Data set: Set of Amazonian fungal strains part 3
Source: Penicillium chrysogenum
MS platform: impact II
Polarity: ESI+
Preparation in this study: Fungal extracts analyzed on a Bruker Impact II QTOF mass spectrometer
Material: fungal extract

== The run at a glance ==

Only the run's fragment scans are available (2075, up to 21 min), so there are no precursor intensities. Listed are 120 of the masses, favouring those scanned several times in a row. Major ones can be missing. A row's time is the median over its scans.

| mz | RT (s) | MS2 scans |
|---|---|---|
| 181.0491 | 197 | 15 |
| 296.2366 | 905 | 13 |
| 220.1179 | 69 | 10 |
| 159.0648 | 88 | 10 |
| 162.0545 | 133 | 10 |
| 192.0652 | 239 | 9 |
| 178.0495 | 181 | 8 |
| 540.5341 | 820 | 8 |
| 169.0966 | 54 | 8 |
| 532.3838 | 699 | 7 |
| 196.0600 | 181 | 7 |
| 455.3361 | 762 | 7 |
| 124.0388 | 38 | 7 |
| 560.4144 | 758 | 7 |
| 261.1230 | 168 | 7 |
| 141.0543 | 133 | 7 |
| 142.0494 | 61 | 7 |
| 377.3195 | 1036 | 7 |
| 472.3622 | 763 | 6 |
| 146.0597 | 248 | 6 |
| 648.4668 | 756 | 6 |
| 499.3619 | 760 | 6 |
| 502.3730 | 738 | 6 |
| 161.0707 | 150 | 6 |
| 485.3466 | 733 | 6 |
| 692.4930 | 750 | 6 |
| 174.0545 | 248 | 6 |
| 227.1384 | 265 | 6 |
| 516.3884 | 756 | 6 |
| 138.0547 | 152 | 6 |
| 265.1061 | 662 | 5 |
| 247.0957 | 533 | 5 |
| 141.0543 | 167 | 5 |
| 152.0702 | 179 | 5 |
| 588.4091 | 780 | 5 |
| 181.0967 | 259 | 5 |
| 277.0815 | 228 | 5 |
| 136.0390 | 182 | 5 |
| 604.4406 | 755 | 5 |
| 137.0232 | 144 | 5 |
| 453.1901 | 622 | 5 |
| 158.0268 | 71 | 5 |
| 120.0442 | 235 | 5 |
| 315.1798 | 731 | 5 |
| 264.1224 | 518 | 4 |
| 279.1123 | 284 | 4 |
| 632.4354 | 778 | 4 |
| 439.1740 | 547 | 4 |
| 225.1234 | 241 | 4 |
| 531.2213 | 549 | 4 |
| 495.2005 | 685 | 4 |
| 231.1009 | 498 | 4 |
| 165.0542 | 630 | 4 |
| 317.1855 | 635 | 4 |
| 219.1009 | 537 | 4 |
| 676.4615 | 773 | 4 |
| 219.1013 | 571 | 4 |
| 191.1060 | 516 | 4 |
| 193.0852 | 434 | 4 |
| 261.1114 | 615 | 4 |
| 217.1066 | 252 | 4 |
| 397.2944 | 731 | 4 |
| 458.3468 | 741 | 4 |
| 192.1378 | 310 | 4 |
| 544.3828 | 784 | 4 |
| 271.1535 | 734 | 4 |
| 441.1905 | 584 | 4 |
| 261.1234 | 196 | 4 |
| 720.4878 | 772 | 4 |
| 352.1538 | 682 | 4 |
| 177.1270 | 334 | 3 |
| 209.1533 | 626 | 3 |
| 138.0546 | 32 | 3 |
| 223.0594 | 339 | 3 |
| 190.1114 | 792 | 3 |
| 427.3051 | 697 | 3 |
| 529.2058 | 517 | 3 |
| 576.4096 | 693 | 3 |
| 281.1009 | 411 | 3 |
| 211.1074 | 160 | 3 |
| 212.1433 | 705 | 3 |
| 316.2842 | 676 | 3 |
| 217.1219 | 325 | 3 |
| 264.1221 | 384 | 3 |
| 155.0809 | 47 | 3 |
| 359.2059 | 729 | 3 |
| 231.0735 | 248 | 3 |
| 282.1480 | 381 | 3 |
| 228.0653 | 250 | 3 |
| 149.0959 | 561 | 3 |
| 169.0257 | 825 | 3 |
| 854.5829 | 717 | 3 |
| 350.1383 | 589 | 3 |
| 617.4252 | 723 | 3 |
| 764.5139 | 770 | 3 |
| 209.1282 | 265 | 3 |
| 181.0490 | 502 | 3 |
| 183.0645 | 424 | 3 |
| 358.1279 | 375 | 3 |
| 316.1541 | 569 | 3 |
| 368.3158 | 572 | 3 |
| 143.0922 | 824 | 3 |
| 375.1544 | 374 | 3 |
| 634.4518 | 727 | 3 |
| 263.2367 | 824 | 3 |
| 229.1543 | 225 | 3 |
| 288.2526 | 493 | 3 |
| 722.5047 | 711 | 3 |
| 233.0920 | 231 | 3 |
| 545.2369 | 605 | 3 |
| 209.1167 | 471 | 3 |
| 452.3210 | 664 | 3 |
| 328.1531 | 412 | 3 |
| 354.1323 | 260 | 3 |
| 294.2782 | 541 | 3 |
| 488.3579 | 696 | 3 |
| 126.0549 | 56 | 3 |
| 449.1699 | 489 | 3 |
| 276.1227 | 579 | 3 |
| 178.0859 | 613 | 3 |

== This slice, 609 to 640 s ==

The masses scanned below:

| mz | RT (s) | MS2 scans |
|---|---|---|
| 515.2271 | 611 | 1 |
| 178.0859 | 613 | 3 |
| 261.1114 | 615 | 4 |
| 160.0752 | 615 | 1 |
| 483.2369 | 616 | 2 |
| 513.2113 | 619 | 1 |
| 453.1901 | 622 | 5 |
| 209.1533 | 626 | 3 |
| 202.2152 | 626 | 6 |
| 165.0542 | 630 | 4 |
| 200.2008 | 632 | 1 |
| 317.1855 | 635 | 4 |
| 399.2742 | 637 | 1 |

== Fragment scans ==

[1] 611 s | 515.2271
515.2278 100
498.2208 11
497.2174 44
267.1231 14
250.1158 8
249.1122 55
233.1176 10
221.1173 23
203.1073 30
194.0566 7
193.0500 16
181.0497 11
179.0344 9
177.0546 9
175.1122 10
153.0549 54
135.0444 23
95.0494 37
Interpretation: Likely formula C28H34O9 ([M+H]+, ion C28H35O9+).
Assigned peaks:
  515.2278 C28H35O9+ precursor
  497.2174 C28H33O8+ (H2O lost)
  267.1231 C14H19O5+
  249.1122 C14H17O4+
  233.1176 C14H17O3+
  221.1173 C13H17O3+
  203.1073 C13H15O2+
  194.0566 C10H10O4+•
  193.0500 C10H9O4+
  181.0497 C9H9O4+
  179.0344 C9H7O4+
  177.0546 C10H9O3+
  175.1122 C12H15O+
  153.0549 C8H9O3+
  135.0444 C8H7O2+
  95.0494 C6H7O+
Possible structures for C28H34O9 [M+H]+ (probability):
  CC=CC=CC(O)=C1C(=O)C(C)=C(O)C2(C)OC3(O)C(C)(O)C(=O)C(C(=O)CCC=CC)=C(O)C3(C)C12, p=40%
  something else, p=60%

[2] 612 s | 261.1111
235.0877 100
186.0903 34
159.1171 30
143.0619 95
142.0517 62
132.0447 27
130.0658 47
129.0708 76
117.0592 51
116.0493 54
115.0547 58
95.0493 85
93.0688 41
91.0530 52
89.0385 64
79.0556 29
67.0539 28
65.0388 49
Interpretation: Ion formula probably C15H17O4+.

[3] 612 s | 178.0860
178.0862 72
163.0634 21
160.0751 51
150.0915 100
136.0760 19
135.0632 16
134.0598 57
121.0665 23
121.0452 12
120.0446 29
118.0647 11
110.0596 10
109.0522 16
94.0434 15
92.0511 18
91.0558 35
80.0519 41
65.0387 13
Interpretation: Likely formula C10H11NO2 ([M+H]+, ion C10H12NO2+).
Assigned peaks:
  178.0862 C10H12NO2+ precursor
  163.0634 C9H9NO2+•
  160.0751 C10H10NO+ (H2O lost)
  150.0915 C9H12NO+ (CO lost)
  136.0760 C8H10NO+ (C2H2O lost)
  134.0598 C8H8NO+ (C2H4O lost)
  120.0446 C7H6NO+ (C3H6O lost)
  118.0647 C8H8N+ (C2H4O2 lost)
  110.0596 C6H8NO+ (C4H4O lost)
  109.0522 C6H7NO+•
  65.0387 C5H5+ (C5H7NO2 lost)
Possible structures for C10H11NO2 [M+H]+ (probability):
  Tuberin, COc1ccc(C=CNC=O)cc1, p=9%
  CC1(O)CCc2c(C=O)cncc21, p=6%
  something else, p=85%

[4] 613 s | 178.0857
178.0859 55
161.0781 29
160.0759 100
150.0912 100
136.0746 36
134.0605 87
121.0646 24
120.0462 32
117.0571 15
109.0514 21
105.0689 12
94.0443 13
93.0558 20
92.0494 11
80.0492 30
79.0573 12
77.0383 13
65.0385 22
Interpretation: Ion formula C10H12NO2+; adduct and structure open.
Assigned peaks:
  178.0859 C10H12NO2+ precursor
  160.0759 C10H10NO+ (H2O lost)
  150.0912 C9H12NO+ (CO lost)
  134.0605 C8H8NO+ (C2H4O lost)
  121.0646 C8H9O+ (C2H3NO lost)
  117.0571 C8H7N+•
  109.0514 C6H7NO+•
  92.0494 C6H6N+ (C4H6O2 lost)
  80.0492 C5H6N+ (C5H6O2 lost)
  77.0383 C6H5+ (C4H7NO2 lost)
  65.0385 C5H5+ (C5H7NO2 lost)

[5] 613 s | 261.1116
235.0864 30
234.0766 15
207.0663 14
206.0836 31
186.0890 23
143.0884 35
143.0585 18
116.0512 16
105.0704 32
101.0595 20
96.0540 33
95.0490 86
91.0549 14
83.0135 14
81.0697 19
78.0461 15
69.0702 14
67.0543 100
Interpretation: By mass alone: 105.0704 C8H9+, 91.0549 C7H7+, 83.0135 C4H3O2+, 81.0697 C6H9+, 69.0702 C5H9+, 67.0543 C5H7+. No formula scored well. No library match.

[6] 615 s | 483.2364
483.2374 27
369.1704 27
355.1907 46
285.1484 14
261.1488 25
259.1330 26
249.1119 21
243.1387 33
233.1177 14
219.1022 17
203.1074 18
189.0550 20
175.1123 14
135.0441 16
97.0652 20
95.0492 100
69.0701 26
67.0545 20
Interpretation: Likely formula C28H34O7 ([M+H]+, ion C28H35O7+).
Assigned peaks:
  483.2374 C28H35O7+ precursor
  369.1704 C22H25O5+ (C6H10O2 lost)
  355.1907 C22H27O4+ (C6H8O3 lost)
  285.1484 C18H21O3+ (C10H14O4 lost)
  261.1488 C16H21O3+
  259.1330 C16H19O3+
  249.1119 C14H17O4+
  243.1387 C16H19O2+
  233.1177 C14H17O3+
  219.1022 C13H15O3+
  203.1074 C13H15O2+
  189.0550 C11H9O3+
  175.1123 C12H15O+
  135.0441 C8H7O2+
  97.0652 C6H9O+
  95.0492 C6H7O+
  69.0701 C5H9+
  67.0545 C5H7+

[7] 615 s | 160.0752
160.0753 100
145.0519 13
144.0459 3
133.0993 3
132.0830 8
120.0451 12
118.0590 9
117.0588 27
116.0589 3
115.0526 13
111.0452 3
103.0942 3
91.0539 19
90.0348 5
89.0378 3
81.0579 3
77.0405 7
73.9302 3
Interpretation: Comes out with scan 3, and together they fit one molecule, C10H11NO2, as [M+H]+ there and [M+H-H2O]+ here. The ion is then C10H10NO+.

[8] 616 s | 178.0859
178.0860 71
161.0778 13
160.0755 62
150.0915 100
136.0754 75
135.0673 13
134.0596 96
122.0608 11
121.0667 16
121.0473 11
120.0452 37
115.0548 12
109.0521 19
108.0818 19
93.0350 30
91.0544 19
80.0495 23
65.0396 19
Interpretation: Ion formula C10H12NO2+; adduct and structure open.
Assigned peaks:
  178.0860 C10H12NO2+ precursor
  160.0755 C10H10NO+ (H2O lost)
  150.0915 C9H12NO+ (CO lost)
  136.0754 C8H10NO+ (C2H2O lost)
  135.0673 C8H9NO+•
  134.0596 C8H8NO+ (C2H4O lost)
  122.0608 C7H8NO+ (C3H4O lost)
  120.0452 C7H6NO+ (C3H6O lost)
  115.0548 C9H7+ (CH5NO2 lost)
  109.0521 C6H7NO+•
  108.0818 C7H10N+ (C3H2O2 lost)
  91.0544 C7H7+ (C3H5NO2 lost)
  80.0495 C5H6N+ (C5H6O2 lost)
  65.0396 C5H5+ (C5H7NO2 lost)

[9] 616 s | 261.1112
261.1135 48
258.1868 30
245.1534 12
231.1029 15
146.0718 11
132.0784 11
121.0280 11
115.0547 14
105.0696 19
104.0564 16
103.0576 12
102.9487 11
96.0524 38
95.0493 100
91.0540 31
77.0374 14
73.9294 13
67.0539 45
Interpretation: Ion formula C15H17O4+; adduct and structure open.
Assigned peaks:
  261.1135 C15H17O4+ precursor
  231.1029 C14H15O3+ (CH2O lost)
  146.0718 C10H10O+•
  121.0280 C7H5O2+ (C8H12O2 lost)
  115.0547 C9H7+ (C6H10O4 lost)
  105.0696 C8H9+ (C7H8O4 lost)
  95.0493 C6H7O+ (C9H10O3 lost)
  91.0540 C7H7+ (C8H10O4 lost)
  67.0539 C5H7+ (C10H10O4 lost)

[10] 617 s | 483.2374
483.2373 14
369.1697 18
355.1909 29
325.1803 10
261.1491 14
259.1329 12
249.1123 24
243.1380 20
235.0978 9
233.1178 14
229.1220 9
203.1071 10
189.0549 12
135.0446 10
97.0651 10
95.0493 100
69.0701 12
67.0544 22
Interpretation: Likely formula C28H34O7 ([M+H]+, ion C28H35O7+).
Assigned peaks:
  483.2373 C28H35O7+ precursor
  369.1697 C22H25O5+ (C6H10O2 lost)
  355.1909 C22H27O4+ (C6H8O3 lost)
  325.1803 C21H25O3+ (C7H10O4 lost)
  261.1491 C16H21O3+
  259.1329 C16H19O3+
  249.1123 C14H17O4+
  243.1380 C16H19O2+
  235.0978 C13H15O4+
  233.1178 C14H17O3+
  229.1220 C15H17O2+
  203.1071 C13H15O2+
  189.0549 C11H9O3+
  135.0446 C8H7O2+
  97.0651 C6H9O+
  95.0493 C6H7O+
  69.0701 C5H9+
  67.0544 C5H7+

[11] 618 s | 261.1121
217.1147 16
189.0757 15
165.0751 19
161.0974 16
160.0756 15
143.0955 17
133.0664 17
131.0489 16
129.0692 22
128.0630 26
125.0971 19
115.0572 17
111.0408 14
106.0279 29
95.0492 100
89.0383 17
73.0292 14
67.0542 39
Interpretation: Ion formula probably C15H17O4+.
Assigned peaks:
  131.0489 C9H7O+ (C6H10O3 lost)
  129.0692 C10H9+ (C5H8O4 lost)
  128.0630 C10H8+•
  125.0971 C8H13O+ (C7H4O3 lost)
  95.0492 C6H7O+ (C9H10O3 lost)
  89.0383 C7H5+ (C8H12O4 lost)
  73.0292 C3H5O2+ (C12H12O2 lost)
  67.0542 C5H7+ (C10H10O4 lost)

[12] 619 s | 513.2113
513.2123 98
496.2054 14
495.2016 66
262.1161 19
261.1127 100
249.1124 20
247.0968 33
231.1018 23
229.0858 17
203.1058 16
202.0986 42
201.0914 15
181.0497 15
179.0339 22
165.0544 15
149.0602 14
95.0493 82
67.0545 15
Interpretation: Ion formula probably C28H33O9+.
Assigned peaks:
  513.2123 C28H33O9+ precursor
  495.2016 C28H31O8+ (H2O lost)
  261.1127 C15H17O4+
  249.1124 C14H17O4+
  247.0968 C14H15O4+
  231.1018 C14H15O3+
  229.0858 C14H13O3+
  203.1058 C13H15O2+
  202.0986 C13H14O2+•
  201.0914 C13H13O2+
  181.0497 C9H9O4+
  179.0339 C9H7O4+
  165.0544 C9H9O3+
  149.0602 C9H9O2+
  95.0493 C6H7O+
  67.0545 C5H7+

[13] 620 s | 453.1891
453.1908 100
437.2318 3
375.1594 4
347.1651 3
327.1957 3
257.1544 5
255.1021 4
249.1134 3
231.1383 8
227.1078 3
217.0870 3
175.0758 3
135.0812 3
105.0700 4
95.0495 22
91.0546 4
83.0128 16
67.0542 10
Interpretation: Formula candidates: C26H29O7+ 0.85; C18H33N2O9S+ 0.10. Under C26H29O7+: assigned ions: 375.1594 C24H23O4+, 347.1651 C23H23O3+, 257.1544 C17H21O2+, 255.1021 C16H15O3+, 249.1134 C14H17O4+, 231.1383 C15H19O2+, 227.1078 C15H15O2+, 217.0870 C13H13O3+, 175.0758 C11H11O2+, 135.0812 C9H11O+, 105.0700 C8H9+, 95.0495 C6H7O+, 91.0546 C7H7+, 83.0128 C4H3O2+, 67.0542 C5H7+. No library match.

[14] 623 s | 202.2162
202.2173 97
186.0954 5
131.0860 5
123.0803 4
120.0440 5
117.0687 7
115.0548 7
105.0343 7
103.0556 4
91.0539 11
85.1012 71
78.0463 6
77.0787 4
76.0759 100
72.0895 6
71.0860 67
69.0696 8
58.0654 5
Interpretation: Likely formula C12H27NO ([M+H]+, ion C12H28NO+).
Assigned peaks:
  202.2173 C12H28NO+ precursor
  85.1012 C6H13+ (C6H15NO lost)
  76.0759 C3H10NO+ (C9H18 lost)
  71.0860 C5H11+ (C7H17NO lost)
  69.0696 C5H9+
  58.0654 C3H8N+ (C9H20O lost)

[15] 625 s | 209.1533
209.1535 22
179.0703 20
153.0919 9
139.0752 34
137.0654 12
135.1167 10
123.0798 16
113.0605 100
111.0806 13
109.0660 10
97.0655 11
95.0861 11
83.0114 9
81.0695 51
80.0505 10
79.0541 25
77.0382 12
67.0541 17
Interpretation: Likely formula C13H20O2 ([M+H]+, ion C13H21O2+).
Assigned peaks:
  209.1535 C13H21O2+ precursor
  153.0919 C9H13O2+ (C4H8 lost)
  139.0752 C8H11O2+ (C5H10 lost)
  135.1167 C10H15+ (C3H6O2 lost)
  123.0798 C8H11O+ (C5H10O lost)
  113.0605 C6H9O2+ (C7H12 lost)
  111.0806 C7H11O+ (C6H10O lost)
  97.0655 C6H9O+ (C7H12O lost)
  95.0861 C7H11+ (C6H10O2 lost)
  81.0695 C6H9+ (C7H12O2 lost)
  79.0541 C6H7+ (C7H14O2 lost)
  77.0382 C6H5+ (C7H16O2 lost)
  67.0541 C5H7+ (C8H14O2 lost)

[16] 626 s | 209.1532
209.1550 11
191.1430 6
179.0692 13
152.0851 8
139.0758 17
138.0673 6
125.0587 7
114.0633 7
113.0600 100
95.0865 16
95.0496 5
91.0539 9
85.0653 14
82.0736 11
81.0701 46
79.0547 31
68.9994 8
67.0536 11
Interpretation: Ion formula C13H21O2+; adduct and structure open.
Assigned peaks:
  209.1550 C13H21O2+ precursor
  191.1430 C13H19O+ (H2O lost)
  139.0758 C8H11O2+ (C5H10 lost)
  113.0600 C6H9O2+ (C7H12 lost)
  95.0865 C7H11+ (C6H10O2 lost)
  95.0496 C6H7O+ (C7H14O lost)
  91.0539 C7H7+ (C6H14O2 lost)
  85.0653 C5H9O+ (C8H12O lost)
  81.0701 C6H9+ (C7H12O2 lost)
  79.0547 C6H7+ (C7H14O2 lost)
  67.0536 C5H7+ (C8H14O2 lost)

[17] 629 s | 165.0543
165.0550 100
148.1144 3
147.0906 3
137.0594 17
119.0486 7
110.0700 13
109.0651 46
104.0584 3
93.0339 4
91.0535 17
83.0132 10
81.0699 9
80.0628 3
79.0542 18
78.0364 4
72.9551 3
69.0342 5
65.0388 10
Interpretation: Ion formula C9H9O3+; adduct and structure open.
Assigned peaks:
  165.0550 C9H9O3+ precursor
  137.0594 C8H9O2+ (CO lost)
  119.0486 C8H7O+ (CH2O2 lost)
  109.0651 C7H9O+ (C2O2 lost)
  93.0339 C6H5O+ (C3H4O2 lost)
  91.0535 C7H7+ (C2H2O3 lost)
  83.0132 C4H3O2+ (C5H6O lost)
  81.0699 C6H9+ (C3O3 lost)
  79.0542 C6H7+ (C3H2O3 lost)
  69.0342 C4H5O+ (C5H4O2 lost)
  65.0388 C5H5+ (C4H4O3 lost)

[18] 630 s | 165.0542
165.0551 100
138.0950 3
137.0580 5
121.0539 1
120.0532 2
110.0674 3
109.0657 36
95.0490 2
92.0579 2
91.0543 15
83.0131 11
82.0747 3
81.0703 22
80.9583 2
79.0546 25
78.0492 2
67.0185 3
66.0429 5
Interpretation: Ion formula C9H9O3+; adduct and structure open.
Assigned peaks:
  165.0551 C9H9O3+ precursor
  109.0657 C7H9O+ (C2O2 lost)
  95.0490 C6H7O+ (C3H2O2 lost)
  91.0543 C7H7+ (C2H2O3 lost)
  83.0131 C4H3O2+ (C5H6O lost)
  81.0703 C6H9+ (C3O3 lost)
  79.0546 C6H7+ (C3H2O3 lost)
  67.0185 C4H3O+ (C5H6O2 lost)

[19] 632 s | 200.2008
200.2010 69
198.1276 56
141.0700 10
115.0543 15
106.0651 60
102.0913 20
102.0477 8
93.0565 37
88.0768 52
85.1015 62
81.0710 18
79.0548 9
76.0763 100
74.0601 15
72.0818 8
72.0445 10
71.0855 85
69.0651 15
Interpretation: Likely formula C12H25NO ([M+H]+, ion C12H26NO+).
Assigned peaks:
  200.2010 C12H26NO+ precursor
  102.0913 C5H12NO+ (C7H14 lost)
  85.1015 C6H13+ (C6H13NO lost)
  79.0548 C6H7+
  76.0763 C3H10NO+ (C9H16 lost)
  74.0601 C3H8NO+ (C9H18 lost)
  72.0818 C4H10N+ (C8H16O lost)
  72.0445 C3H6NO+ (C9H20 lost)
  71.0855 C5H11+ (C7H15NO lost)
Possible structures for C12H25NO [M+H]+ (probability):
  Dodecanamide, CCCCCCCCCCCC(N)=O, p=46%
  something else, p=54%

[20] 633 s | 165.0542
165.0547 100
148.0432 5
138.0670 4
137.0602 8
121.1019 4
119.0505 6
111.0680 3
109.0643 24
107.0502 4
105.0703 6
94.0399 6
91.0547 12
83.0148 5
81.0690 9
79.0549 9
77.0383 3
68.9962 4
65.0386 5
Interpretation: Ion formula C9H9O3+; adduct and structure open.
Assigned peaks:
  165.0547 C9H9O3+ precursor
  137.0602 C8H9O2+ (CO lost)
  109.0643 C7H9O+ (C2O2 lost)
  107.0502 C7H7O+ (C2H2O2 lost)
  91.0547 C7H7+ (C2H2O3 lost)
  81.0690 C6H9+ (C3O3 lost)
  79.0549 C6H7+ (C3H2O3 lost)
  77.0383 C6H5+ (C3H4O3 lost)
  65.0386 C5H5+ (C4H4O3 lost)

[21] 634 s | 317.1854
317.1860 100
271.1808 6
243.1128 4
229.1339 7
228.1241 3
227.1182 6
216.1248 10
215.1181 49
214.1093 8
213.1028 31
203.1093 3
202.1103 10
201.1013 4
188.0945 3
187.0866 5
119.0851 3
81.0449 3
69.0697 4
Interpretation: Likely formula C18H24N2O3 ([M+H]+, ion C18H25N2O3+).
Assigned peaks:
  317.1860 C18H25N2O3+ precursor
  271.1808 C17H23N2O+ (CH2O2 lost)
  243.1128 C14H15N2O2+ (C4H10O lost)
  229.1339 C14H17N2O+ (C4H8O2 lost)
  227.1182 C14H15N2O+ (C4H10O2 lost)
  216.1248 C13H16N2O+•
  215.1181 C13H15N2O+ (C5H10O2 lost)
  214.1093 C13H14N2O+•
  213.1028 C13H13N2O+ (C5H12O2 lost)
  202.1103 C12H14N2O+•
  201.1013 C12H13N2O+ (C6H12O2 lost)
  187.0866 C11H11N2O+ (C7H14O2 lost)
  119.0851 C9H11+ (C9H14N2O3 lost)
  81.0449 C4H5N2+
  69.0697 C5H9+

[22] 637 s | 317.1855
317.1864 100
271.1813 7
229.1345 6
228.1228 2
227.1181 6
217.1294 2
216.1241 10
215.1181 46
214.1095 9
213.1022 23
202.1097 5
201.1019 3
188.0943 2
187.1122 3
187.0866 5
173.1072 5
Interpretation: Likely formula C18H24N2O3 ([M+H]+, ion C18H25N2O3+).
Assigned peaks:
  317.1864 C18H25N2O3+ precursor
  271.1813 C17H23N2O+ (CH2O2 lost)
  229.1345 C14H17N2O+ (C4H8O2 lost)
  227.1181 C14H15N2O+ (C4H10O2 lost)
  215.1181 C13H15N2O+ (C5H10O2 lost)
  214.1095 C13H14N2O+•
  213.1022 C13H13N2O+ (C5H12O2 lost)
  202.1097 C12H14N2O+•
  201.1019 C12H13N2O+ (C6H12O2 lost)
  187.1122 C13H15O+ (C5H10N2O2 lost)
  187.0866 C11H11N2O+ (C7H14O2 lost)
  173.1072 C11H13N2+ (C7H12O3 lost)

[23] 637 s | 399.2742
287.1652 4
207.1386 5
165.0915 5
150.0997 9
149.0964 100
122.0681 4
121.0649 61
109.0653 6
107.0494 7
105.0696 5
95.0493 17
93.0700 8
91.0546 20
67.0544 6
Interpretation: By mass alone: 149.0964 C10H13O+, 109.0653 C7H9O+, 107.0494 C7H7O+, 93.0700 C7H9+, 91.0546 C7H7+, 67.0544 C5H7+. Often a marker: 91.0546 (benzyl or tropylium); isomers are possible. No formula scored well. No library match.

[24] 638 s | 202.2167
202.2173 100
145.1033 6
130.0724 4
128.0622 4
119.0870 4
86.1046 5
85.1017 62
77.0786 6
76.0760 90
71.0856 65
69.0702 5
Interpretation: Likely formula C12H27NO ([M+H]+, ion C12H28NO+).
Assigned peaks:
  202.2173 C12H28NO+ precursor
  85.1017 C6H13+ (C6H15NO lost)
  76.0760 C3H10NO+ (C9H18 lost)
  71.0856 C5H11+ (C7H17NO lost)
  69.0702 C5H9+

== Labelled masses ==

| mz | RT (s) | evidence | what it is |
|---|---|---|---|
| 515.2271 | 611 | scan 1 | probably C28H34O9 [M+H]+ |
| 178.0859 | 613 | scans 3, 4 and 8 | probably C10H11NO2 [M+H]+ |
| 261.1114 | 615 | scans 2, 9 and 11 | tentatively C15H17O4+ |
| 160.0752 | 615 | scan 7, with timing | probably [M+H-H2O]+ of the molecule that gives 178.0859 (C10H11NO2) |
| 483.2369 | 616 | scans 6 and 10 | probably C28H34O7 [M+H]+ |
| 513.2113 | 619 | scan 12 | tentatively C28H33O9+ |
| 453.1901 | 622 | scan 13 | not assigned |
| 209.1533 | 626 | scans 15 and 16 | probably C13H20O2 [M+H]+ |
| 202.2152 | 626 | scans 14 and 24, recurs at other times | probably C12H27NO [M+H]+ (perhaps background, or a peak's tail) |
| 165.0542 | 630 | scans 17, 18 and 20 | C9H9O3+ |
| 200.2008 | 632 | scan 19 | probably C12H25NO [M+H]+ |
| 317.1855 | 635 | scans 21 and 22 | probably C18H24N2O3 [M+H]+ |
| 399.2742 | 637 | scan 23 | not assigned |

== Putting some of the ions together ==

- At 613 s, 2 masses probably come from one molecule, C10H11NO2: 178.0859 [M+H]+ and 160.0752 [M+H-H2O]+.